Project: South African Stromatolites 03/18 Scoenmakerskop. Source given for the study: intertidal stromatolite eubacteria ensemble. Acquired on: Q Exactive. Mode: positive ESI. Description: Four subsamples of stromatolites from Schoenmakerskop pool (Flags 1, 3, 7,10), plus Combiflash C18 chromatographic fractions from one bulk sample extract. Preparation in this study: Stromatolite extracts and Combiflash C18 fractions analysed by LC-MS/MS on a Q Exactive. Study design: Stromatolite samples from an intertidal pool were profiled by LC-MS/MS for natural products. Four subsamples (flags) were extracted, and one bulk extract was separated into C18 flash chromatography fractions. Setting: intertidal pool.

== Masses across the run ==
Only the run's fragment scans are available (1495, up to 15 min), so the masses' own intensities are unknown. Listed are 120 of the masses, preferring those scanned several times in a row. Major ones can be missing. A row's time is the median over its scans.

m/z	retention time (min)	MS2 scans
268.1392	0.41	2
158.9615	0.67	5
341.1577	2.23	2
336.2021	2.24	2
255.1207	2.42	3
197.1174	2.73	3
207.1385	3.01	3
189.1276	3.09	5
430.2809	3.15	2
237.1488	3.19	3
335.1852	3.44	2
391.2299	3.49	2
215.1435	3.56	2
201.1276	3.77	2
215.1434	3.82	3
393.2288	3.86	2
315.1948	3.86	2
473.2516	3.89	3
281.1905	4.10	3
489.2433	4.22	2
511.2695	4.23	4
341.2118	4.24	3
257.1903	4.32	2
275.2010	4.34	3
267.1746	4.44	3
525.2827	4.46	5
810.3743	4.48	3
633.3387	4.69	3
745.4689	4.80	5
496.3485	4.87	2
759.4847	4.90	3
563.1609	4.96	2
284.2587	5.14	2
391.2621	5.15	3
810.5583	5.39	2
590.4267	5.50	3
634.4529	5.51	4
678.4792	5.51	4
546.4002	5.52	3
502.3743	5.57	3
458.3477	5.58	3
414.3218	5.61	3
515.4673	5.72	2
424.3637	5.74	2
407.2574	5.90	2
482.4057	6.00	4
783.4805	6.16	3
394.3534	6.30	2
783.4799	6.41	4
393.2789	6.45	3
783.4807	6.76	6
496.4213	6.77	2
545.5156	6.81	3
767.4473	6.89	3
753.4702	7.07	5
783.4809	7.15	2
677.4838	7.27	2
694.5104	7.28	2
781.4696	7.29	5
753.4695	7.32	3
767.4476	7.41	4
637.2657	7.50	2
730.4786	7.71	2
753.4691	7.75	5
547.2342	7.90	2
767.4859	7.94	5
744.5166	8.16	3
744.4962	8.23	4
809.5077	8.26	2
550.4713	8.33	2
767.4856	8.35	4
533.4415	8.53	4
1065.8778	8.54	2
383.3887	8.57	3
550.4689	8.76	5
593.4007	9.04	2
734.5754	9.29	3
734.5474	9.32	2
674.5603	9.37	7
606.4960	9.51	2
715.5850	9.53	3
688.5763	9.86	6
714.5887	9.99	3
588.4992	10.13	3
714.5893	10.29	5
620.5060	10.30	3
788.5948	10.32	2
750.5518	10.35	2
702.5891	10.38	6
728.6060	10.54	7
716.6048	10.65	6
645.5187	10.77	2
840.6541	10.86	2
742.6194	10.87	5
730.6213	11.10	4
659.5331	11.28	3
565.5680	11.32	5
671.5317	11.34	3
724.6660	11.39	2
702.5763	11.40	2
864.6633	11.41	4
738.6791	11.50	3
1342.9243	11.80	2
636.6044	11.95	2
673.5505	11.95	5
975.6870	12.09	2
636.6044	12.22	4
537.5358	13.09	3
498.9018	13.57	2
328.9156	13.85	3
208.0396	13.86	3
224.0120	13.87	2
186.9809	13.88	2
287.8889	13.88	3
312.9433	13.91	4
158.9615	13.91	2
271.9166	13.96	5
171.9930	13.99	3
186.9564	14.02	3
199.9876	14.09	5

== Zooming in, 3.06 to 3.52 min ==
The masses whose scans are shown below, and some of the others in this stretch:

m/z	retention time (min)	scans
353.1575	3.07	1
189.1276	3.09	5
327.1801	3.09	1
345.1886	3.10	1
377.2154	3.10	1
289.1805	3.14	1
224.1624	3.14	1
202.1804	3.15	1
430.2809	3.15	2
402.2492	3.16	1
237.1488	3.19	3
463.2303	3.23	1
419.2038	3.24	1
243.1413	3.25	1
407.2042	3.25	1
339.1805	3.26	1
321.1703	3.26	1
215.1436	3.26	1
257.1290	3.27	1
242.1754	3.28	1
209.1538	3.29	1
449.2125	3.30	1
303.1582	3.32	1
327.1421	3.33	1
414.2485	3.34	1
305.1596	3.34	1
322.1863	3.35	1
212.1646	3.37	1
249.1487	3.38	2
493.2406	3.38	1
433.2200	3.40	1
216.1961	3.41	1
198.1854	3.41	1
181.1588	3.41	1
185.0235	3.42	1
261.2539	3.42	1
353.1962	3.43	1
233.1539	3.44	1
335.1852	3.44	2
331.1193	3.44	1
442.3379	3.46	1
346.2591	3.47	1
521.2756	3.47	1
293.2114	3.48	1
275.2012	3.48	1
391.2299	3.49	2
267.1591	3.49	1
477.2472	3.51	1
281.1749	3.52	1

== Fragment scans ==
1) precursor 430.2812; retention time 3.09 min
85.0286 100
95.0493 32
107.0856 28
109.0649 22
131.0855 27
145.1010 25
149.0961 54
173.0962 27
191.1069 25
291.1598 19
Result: Ion formula probably C22H40NO7+. A better scan would help confirm this.
Annotated peaks: 191.1069 = C12H15O2+; 173.0962 = C12H13O+; 149.0961 = C10H13O+; 145.1010 = C11H13+; 131.0855 = C10H11+; 109.0649 = C7H9O+; 107.0856 = C8H11+; 95.0493 = C6H7O+; 85.0286 = C4H5O2+

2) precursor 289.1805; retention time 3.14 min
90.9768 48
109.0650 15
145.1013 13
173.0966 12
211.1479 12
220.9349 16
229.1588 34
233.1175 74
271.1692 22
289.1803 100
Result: The ion is C18H25O3+.
Annotated peaks: 289.1803 = precursor; 271.1692 = C18H23O2+ (loss of H2O); 233.1175 = C14H17O3+ (loss of C4H8); 229.1588 = C16H21O+ (loss of C2H4O2); 211.1479 = C16H19+ (loss of C2H6O3); 173.0966 = C12H13O+; 145.1013 = C11H13+; 109.0650 = C7H9O+

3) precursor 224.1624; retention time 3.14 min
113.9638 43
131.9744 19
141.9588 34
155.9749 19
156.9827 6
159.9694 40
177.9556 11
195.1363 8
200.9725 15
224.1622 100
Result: The ion is C11H23NNaO2+. This ion alone may not settle the call. Some main peaks are unassigned, so the spectrum may be mixed.

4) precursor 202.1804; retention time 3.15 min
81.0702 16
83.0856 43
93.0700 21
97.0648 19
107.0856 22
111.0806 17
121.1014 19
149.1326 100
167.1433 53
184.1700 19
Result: The ion is C11H24NO2+.
Annotated peaks: 184.1700 = C11H22NO+ (loss of H2O); 167.1433 = C11H19O+ (loss of H2O + NH3); 149.1326 = C11H17+ (loss of 2 H2O + NH3); 121.1014 = C9H13+; 111.0806 = C7H11O+; 107.0856 = C8H11+; 97.0648 = C6H9O+; 93.0700 = C7H9+; 83.0856 = C6H11+; 81.0702 = C6H9+

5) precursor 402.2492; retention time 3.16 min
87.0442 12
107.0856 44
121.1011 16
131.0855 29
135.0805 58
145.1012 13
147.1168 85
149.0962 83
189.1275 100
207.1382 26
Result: Likely formula C20H32O7 ([M+NH4]+, ion C20H36NO7+).
Annotated peaks: 207.1382 = C13H19O2+; 189.1275 = C13H17O+; 149.0962 = C10H13O+; 147.1168 = C11H15+; 145.1012 = C11H13+; 135.0805 = C9H11O+; 131.0855 = C10H11+; 121.1011 = C9H13+; 107.0856 = C8H11+; 87.0442 = C4H7O2+

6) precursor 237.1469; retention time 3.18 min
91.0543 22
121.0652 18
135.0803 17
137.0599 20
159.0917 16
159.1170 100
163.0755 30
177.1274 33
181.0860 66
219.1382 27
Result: Fragments with one fitting formula: 159.1170 C12H15+, 135.0803 C9H11O+, 91.0543 C7H7+. Often a marker: 91.0543 (benzyl or tropylium); isomers are possible.

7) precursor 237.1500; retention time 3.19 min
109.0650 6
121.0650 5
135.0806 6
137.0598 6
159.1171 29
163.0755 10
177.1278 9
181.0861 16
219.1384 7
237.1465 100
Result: Mass differences fit H2O to 219.1384, C2H4O2 to 177.1278. Fragments with one fitting formula: 159.1171 C12H15+, 135.0806 C9H11O+, 121.0650 C8H9O+, 109.0650 C7H9O+.

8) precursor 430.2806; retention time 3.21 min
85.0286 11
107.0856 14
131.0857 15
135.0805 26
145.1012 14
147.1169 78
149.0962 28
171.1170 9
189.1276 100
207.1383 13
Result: Ion formula probably C22H40NO7+.
Annotated peaks: 207.1383 = C13H19O2+; 189.1276 = C13H17O+; 171.1170 = C13H15+; 149.0962 = C10H13O+; 147.1169 = C11H15+; 145.1012 = C11H13+; 135.0805 = C9H11O+; 131.0857 = C10H11+; 107.0856 = C8H11+; 85.0286 = C4H5O2+

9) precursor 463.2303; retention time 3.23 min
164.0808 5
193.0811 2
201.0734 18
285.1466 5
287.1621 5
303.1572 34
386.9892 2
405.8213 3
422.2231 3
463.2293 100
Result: Candidate ion formulas, none certain: C23H36NaO8+, score 0.28.

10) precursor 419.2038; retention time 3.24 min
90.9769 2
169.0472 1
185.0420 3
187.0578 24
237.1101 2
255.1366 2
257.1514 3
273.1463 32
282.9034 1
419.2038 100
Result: Likely formula C21H32O7 ([M+Na]+, ion C21H32NaO7+).
Annotated peaks: 419.2038 = precursor; 273.1463 = C15H22NaO3+; 257.1514 = C15H22NaO2+; 255.1366 = C15H20NaO2+; 237.1101 = C11H18NaO4+; 187.0578 = C6H12NaO5+; 185.0420 = C6H10NaO5+

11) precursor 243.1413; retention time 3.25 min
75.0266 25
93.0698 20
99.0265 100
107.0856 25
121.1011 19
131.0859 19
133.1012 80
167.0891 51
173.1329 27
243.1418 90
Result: The ion is C13H23O2S+.
Annotated peaks: 243.1418 = precursor; 173.1329 = C13H17+; 167.0891 = C10H15S+ (loss of C3H8O2); 133.1012 = C10H13+; 131.0859 = C10H11+; 121.1011 = C9H13+; 107.0856 = C8H11+; 99.0265 = C5H7S+; 93.0698 = C7H9+; 75.0266 = C3H7S+

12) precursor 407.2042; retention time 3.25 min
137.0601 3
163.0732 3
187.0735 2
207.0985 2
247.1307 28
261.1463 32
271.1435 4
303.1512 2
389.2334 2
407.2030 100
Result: Likely formula C20H32O7 ([M+Na]+, ion C20H32NaO7+).
Annotated peaks: 407.2030 = precursor; 261.1463 = C14H22NaO3+; 247.1307 = C13H20NaO3+; 207.0985 = C10H16NaO3+; 187.0735 = C10H12NaO2+; 163.0732 = C8H12NaO2+; 137.0601 = C8H9O2+
Candidates for C20H32O7 [M+Na]+, with the chance of each: COC(=O)CC(C)OC1OC2OC3(C)CCC4C(C)CCC(C1C)C24OO3 (0.36); COC(=O)CCCOC1OC2OC3(C)CCC4C(C)CCC(C1C)C24OO3 (0.05); other (0.59)

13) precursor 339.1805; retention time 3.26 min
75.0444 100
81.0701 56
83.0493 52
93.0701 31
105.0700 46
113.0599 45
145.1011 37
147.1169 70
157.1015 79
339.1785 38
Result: The ion is C18H27O6+.
Annotated peaks: 339.1785 = precursor; 157.1015 = C12H13+; 147.1169 = C11H15+; 145.1011 = C11H13+; 113.0599 = C6H9O2+; 105.0700 = C8H9+; 93.0701 = C7H9+; 83.0493 = C5H7O+; 81.0701 = C6H9+; 75.0444 = C3H7O2+

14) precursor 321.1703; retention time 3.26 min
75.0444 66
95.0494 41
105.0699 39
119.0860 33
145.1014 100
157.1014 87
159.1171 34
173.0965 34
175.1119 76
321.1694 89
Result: The ion is C18H25O5+.
Annotated peaks: 321.1694 = precursor; 175.1119 = C12H15O+; 173.0965 = C12H13O+; 159.1171 = C12H15+; 157.1014 = C12H13+; 145.1014 = C11H13+; 119.0860 = C9H11+; 105.0699 = C8H9+; 95.0494 = C6H7O+; 75.0444 = C3H7O2+

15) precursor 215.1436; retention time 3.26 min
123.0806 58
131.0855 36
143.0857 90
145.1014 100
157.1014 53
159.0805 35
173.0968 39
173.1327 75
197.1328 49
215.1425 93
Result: The ion is C15H19O+.
Annotated peaks: 215.1425 = precursor; 197.1328 = C15H17+ (loss of H2O); 173.1327 = C13H17+ (loss of C2H2O); 173.0968 = C12H13O+ (loss of C3H6); 159.0805 = C11H11O+ (loss of C4H8); 157.1014 = C12H13+ (loss of C3H6O); 145.1014 = C11H13+ (loss of C4H6O); 143.0857 = C11H11+ (loss of C4H8O); 131.0855 = C10H11+ (loss of C5H8O); 123.0806 = C8H11O+ (loss of C7H8)

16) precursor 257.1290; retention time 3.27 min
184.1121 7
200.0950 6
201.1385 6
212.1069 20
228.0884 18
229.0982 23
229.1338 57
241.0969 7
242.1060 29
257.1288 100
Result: The ion is C15H17N2O2+.
Annotated peaks: 257.1288 = precursor; 242.1060 = C14H14N2O2+•; 241.0969 = C14H13N2O2+ (loss of CH4); 229.1338 = C14H17N2O+ (loss of CO); 229.0982 = C13H13N2O2+ (loss of C2H4); 212.1069 = C14H14NO+ (loss of CH3NO); 201.1385 = C13H17N2+ (loss of C2O2); 184.1121 = C13H14N+ (loss of C2H3NO2)

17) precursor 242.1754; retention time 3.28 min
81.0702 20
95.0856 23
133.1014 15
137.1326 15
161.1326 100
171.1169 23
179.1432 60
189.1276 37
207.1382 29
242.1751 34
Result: The ion is C13H24NO3+.
Annotated peaks: 242.1751 = precursor; 207.1382 = C13H19O2+ (loss of H2O + NH3); 189.1276 = C13H17O+ (loss of 2 H2O + NH3); 179.1432 = C12H19O+ (loss of CH5NO2); 171.1169 = C13H15+; 161.1326 = C12H17+; 137.1326 = C10H17+; 133.1014 = C10H13+; 95.0856 = C7H11+; 81.0702 = C6H9+

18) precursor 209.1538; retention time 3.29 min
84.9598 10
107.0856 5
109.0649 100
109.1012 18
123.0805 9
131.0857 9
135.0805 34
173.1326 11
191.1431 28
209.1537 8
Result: Likely formula C13H20O2 ([M+H]+, ion C13H21O2+).
Annotated peaks: 209.1537 = precursor; 191.1431 = C13H19O+ (loss of H2O); 173.1326 = C13H17+ (loss of 2 H2O); 135.0805 = C9H11O+ (loss of C4H10O); 131.0857 = C10H11+; 123.0805 = C8H11O+ (loss of C5H10O); 109.1012 = C8H13+; 109.0649 = C7H9O+; 107.0856 = C8H11+

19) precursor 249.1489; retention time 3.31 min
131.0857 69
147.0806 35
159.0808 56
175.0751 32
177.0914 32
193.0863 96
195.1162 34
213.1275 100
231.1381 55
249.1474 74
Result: Likely formula C15H20O3 ([M+H]+, ion C15H21O3+).
Annotated peaks: 249.1474 = precursor; 231.1381 = C15H19O2+ (loss of H2O); 213.1275 = C15H17O+ (loss of 2 H2O); 195.1162 = C15H15+ (loss of 3 H2O); 193.0863 = C11H13O3+ (loss of C4H8); 177.0914 = C11H13O2+ (loss of C4H8O); 175.0751 = C11H11O2+ (loss of C4H10O); 159.0808 = C11H11O+ (loss of C4H10O2); 147.0806 = C10H11O+; 131.0857 = C10H11+

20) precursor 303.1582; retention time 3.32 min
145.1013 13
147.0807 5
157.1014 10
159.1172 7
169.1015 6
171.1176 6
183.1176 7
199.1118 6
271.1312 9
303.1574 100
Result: Mass differences fit CH4O to 271.1312, C6H10O4 to 157.1014. Fragments with one fitting formula: 171.1176 C13H15+, 169.1015 C13H13+, 159.1172 C12H15+, 157.1014 C12H13+, 145.1013 C11H13+.

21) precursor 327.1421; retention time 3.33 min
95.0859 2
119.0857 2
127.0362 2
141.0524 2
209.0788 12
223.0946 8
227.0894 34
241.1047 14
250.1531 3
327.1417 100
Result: Likely formula C14H24O7 ([M+Na]+, ion C14H24NaO7+).
Annotated peaks: 327.1417 = precursor; 241.1047 = C10H18NaO5+ (loss of C4H6O2); 227.0894 = C9H16NaO5+; 223.0946 = C10H16NaO4+; 209.0788 = C9H14NaO4+; 141.0524 = C5H10NaO3+; 127.0362 = C4H8NaO3+; 119.0857 = C9H11+; 95.0859 = C7H11+

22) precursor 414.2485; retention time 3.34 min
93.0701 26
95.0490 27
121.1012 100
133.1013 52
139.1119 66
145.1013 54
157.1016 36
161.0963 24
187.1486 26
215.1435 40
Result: Likely formula C21H32O7 ([M+NH4]+, ion C21H36NO7+).
Annotated peaks: 215.1435 = C15H19O+; 187.1486 = C14H19+; 161.0963 = C11H13O+; 157.1016 = C12H13+; 145.1013 = C11H13+; 139.1119 = C9H15O+; 133.1013 = C10H13+; 121.1012 = C9H13+; 95.0490 = C6H7O+; 93.0701 = C7H9+

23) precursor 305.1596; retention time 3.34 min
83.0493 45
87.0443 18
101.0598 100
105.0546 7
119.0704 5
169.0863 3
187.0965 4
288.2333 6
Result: Appears at about the same time as scan 21, and together they fit one molecule, C14H24O7, as [M+Na]+ there and [M+H]+ here. That would make the ion C14H25O7+.
Annotated peaks: 119.0704 = C5H11O3+; 105.0546 = C4H9O3+; 101.0598 = C5H9O2+; 87.0443 = C4H7O2+; 83.0493 = C5H7O+

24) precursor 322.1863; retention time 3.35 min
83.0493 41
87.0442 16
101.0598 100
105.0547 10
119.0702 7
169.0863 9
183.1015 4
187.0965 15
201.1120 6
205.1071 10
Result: Comes out with scan 21, and the two masses fit one molecule, C14H24O7, as [M+Na]+ there and [M+NH4]+ here. That would make the ion C14H28NO7+.
Annotated peaks: 205.1071 = C9H17O5+; 201.1120 = C10H17O4+; 187.0965 = C9H15O4+; 169.0863 = C9H13O3+; 119.0702 = C5H11O3+; 105.0547 = C4H9O3+; 101.0598 = C5H9O2+; 87.0442 = C4H7O2+; 83.0493 = C5H7O+

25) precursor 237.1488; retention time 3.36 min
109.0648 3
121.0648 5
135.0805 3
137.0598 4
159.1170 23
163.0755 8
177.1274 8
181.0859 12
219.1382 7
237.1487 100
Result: The ion is C14H21O3+.
Annotated peaks: 237.1487 = precursor; 219.1382 = C14H19O2+ (loss of H2O); 181.0859 = C10H13O3+ (loss of C4H8); 177.1274 = C12H17O+ (loss of C2H4O2); 163.0755 = C10H11O2+ (loss of C4H10O); 159.1170 = C12H15+ (loss of C2H6O3); 137.0598 = C8H9O2+; 135.0805 = C9H11O+; 121.0648 = C8H9O+; 109.0648 = C7H9O+

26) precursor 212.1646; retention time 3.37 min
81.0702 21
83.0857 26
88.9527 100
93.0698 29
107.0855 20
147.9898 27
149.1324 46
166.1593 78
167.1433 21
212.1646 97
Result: Likely formula C12H21NO2 ([M+H]+, ion C12H22NO2+). A better scan would help confirm this.
Annotated peaks: 212.1646 = precursor; 167.1433 = C11H19O+ (loss of CH3NO); 166.1593 = C11H20N+ (loss of CH2O2); 149.1324 = C11H17+ (loss of CH5NO2); 107.0855 = C8H11+; 93.0698 = C7H9+; 83.0857 = C6H11+; 81.0702 = C6H9+

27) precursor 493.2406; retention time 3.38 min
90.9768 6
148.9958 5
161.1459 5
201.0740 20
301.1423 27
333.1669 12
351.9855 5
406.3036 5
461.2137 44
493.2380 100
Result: Mass differences fit CH4O to 461.2137.

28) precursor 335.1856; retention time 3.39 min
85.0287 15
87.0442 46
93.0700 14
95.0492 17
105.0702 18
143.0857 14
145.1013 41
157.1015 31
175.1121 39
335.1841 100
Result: The ion is C19H27O5+.
Annotated peaks: 335.1841 = precursor; 175.1121 = C12H15O+; 157.1015 = C12H13+; 145.1013 = C11H13+; 143.0857 = C11H11+; 105.0702 = C8H9+; 95.0492 = C6H7O+; 93.0700 = C7H9+; 87.0442 = C4H7O2+; 85.0287 = C4H5O2+

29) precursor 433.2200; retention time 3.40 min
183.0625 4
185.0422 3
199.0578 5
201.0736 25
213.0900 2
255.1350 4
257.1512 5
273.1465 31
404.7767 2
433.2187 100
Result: Likely formula C22H34O7 ([M+Na]+, ion C22H34NaO7+).
Annotated peaks: 433.2187 = precursor; 273.1465 = C15H22NaO3+; 257.1512 = C15H22NaO2+; 255.1350 = C15H20NaO2+; 201.0736 = C7H14NaO5+; 199.0578 = C7H12NaO5+; 185.0422 = C6H10NaO5+; 183.0625 = C7H12NaO4+

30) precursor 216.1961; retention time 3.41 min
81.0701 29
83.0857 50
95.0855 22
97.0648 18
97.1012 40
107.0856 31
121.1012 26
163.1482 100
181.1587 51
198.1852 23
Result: The ion is C12H26NO2+.
Annotated peaks: 198.1852 = C12H24NO+ (loss of H2O); 181.1587 = C12H21O+ (loss of H2O + NH3); 163.1482 = C12H19+ (loss of 2 H2O + NH3); 121.1012 = C9H13+; 107.0856 = C8H11+; 97.1012 = C7H13+; 97.0648 = C6H9O+; 95.0855 = C7H11+; 83.0857 = C6H11+; 81.0701 = C6H9+

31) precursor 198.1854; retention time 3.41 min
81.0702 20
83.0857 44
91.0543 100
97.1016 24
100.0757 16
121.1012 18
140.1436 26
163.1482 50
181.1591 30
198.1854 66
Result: The ion is C12H24NO+.
Annotated peaks: 198.1854 = precursor; 181.1591 = C12H21O+ (loss of NH3); 163.1482 = C12H19+ (loss of H2O + NH3); 140.1436 = C9H18N+ (loss of C3H6O); 121.1012 = C9H13+; 100.0757 = C5H10NO+ (loss of C7H14); 97.1016 = C7H13+; 91.0543 = C7H7+; 83.0857 = C6H11+; 81.0702 = C6H9+

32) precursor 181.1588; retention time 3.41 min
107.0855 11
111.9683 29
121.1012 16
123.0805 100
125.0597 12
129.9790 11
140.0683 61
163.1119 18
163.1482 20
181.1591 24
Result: The ion is C12H21O+.
Annotated peaks: 181.1591 = precursor; 163.1482 = C12H19+ (loss of H2O); 123.0805 = C8H11O+ (loss of C4H10); 121.1012 = C9H13+ (loss of C3H8O); 107.0855 = C8H11+ (loss of C4H10O)

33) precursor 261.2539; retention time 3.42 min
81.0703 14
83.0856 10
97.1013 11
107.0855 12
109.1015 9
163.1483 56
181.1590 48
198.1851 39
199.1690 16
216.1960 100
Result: Ion formula probably C14H33N2O2+.
Annotated peaks: 216.1960 = C12H26NO2+ (loss of C2H7N); 198.1851 = C12H24NO+; 109.1015 = C8H13+; 107.0855 = C8H11+; 97.1013 = C7H13+; 83.0856 = C6H11+; 81.0703 = C6H9+

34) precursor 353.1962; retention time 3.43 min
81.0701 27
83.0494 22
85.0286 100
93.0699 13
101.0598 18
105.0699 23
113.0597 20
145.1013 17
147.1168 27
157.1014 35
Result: Ion formula probably C19H29O6+.
Annotated peaks: 157.1014 = C12H13+; 147.1168 = C11H15+; 145.1013 = C11H13+; 113.0597 = C6H9O2+; 105.0699 = C8H9+; 101.0598 = C5H9O2+; 93.0699 = C7H9+; 85.0286 = C4H5O2+; 83.0494 = C5H7O+; 81.0701 = C6H9+

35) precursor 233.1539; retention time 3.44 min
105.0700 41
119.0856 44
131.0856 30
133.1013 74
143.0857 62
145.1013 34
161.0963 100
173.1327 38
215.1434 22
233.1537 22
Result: The ion is C15H21O2+.
Annotated peaks: 233.1537 = precursor; 215.1434 = C15H19O+ (loss of H2O); 173.1327 = C13H17+ (loss of C2H4O2); 161.0963 = C11H13O+ (loss of C4H8O); 145.1013 = C11H13+ (loss of C4H8O2); 143.0857 = C11H11+ (loss of C4H10O2); 133.1013 = C10H13+; 131.0856 = C10H11+; 119.0856 = C9H11+; 105.0700 = C8H9+

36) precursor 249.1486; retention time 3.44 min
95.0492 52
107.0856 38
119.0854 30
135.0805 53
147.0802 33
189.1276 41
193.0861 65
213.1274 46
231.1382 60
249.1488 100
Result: The ion is C15H21O3+.
Annotated peaks: 249.1488 = precursor; 231.1382 = C15H19O2+ (loss of H2O); 213.1274 = C15H17O+ (loss of 2 H2O); 193.0861 = C11H13O3+ (loss of C4H8); 189.1276 = C13H17O+ (loss of C2H4O2); 147.0802 = C10H11O+; 135.0805 = C9H11O+; 119.0854 = C9H11+; 107.0856 = C8H11+; 95.0492 = C6H7O+

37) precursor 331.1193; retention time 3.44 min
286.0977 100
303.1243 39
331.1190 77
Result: Likely formula C19H14N4O2 ([M+H]+, ion C19H15N4O2+).
Annotated peaks: 331.1190 = precursor; 303.1243 = C18H15N4O+ (loss of CO); 286.0977 = C18H12N3O+ (loss of CH3NO)

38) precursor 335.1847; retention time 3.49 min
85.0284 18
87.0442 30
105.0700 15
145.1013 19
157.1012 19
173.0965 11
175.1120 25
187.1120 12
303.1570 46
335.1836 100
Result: Fragments with one fitting formula: 157.1012 C12H13+, 145.1013 C11H13+, 105.0700 C8H9+, 87.0442 C4H7O2+, 85.0284 C4H5O2+.

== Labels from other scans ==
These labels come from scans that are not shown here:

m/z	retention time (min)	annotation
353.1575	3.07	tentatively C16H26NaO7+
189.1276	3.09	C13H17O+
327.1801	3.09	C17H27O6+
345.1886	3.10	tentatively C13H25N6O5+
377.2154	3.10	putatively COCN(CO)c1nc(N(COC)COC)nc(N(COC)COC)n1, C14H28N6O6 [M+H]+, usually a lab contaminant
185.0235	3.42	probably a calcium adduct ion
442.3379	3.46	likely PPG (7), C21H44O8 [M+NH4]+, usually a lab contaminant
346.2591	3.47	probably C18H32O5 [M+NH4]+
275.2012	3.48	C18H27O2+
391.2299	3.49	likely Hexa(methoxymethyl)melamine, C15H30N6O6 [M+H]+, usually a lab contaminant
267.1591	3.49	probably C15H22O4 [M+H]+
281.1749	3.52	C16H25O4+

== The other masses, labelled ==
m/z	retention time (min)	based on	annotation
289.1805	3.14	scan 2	C18H25O3+
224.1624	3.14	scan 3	probably C11H23NNaO2+ (the spectrum may be mixed)
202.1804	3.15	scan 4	C11H24NO2+
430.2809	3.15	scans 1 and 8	tentatively C22H40NO7+
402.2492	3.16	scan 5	probably C20H32O7 [M+NH4]+
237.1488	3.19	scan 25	C14H21O3+
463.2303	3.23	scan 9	unlabelled
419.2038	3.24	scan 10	probably C21H32O7 [M+Na]+
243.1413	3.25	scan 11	C13H23O2S+
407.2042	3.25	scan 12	probably C20H32O7 [M+Na]+
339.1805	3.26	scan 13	C18H27O6+
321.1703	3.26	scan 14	C18H25O5+
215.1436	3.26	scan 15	C15H19O+
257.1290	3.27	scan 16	C15H17N2O2+
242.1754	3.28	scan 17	C13H24NO3+
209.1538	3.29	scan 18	probably C13H20O2 [M+H]+
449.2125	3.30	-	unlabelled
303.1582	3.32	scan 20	unlabelled
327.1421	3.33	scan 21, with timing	probably [M+Na]+ of the molecule that gives 305.1596 (C14H24O7)
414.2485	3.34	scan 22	probably C21H32O7 [M+NH4]+
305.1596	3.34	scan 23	probably C14H24O7 [M+H]+
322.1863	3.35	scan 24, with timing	probably [M+NH4]+ of the molecule that gives 305.1596 (C14H24O7)
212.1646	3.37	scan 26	probably C12H21NO2 [M+H]+
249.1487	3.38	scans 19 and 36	probably C15H20O3 [M+H]+
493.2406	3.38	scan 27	unlabelled
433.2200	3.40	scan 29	probably C22H34O7 [M+Na]+
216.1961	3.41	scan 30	C12H26NO2+
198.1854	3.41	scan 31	C12H24NO+
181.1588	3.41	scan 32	C12H21O+
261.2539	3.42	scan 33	tentatively C14H33N2O2+
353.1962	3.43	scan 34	tentatively C19H29O6+
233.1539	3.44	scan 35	C15H21O2+
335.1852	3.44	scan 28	C19H27O5+
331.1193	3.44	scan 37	probably C19H14N4O2 [M+H]+
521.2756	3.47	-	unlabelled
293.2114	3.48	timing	probably [M+H-2H2O]+ of the molecule that gives 346.2591 (C18H32O5)
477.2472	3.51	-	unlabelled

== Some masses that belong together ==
- At 3.34 min, 3 masses probably come from one molecule, C14H24O7: 305.1596 [M+H]+, 327.1421 [M+Na]+ and 322.1863 [M+NH4]+.
- At 3.47 min, 2 masses probably come from one molecule, C18H32O5: 346.2591 [M+NH4]+ and 293.2114 [M+H-2H2O]+.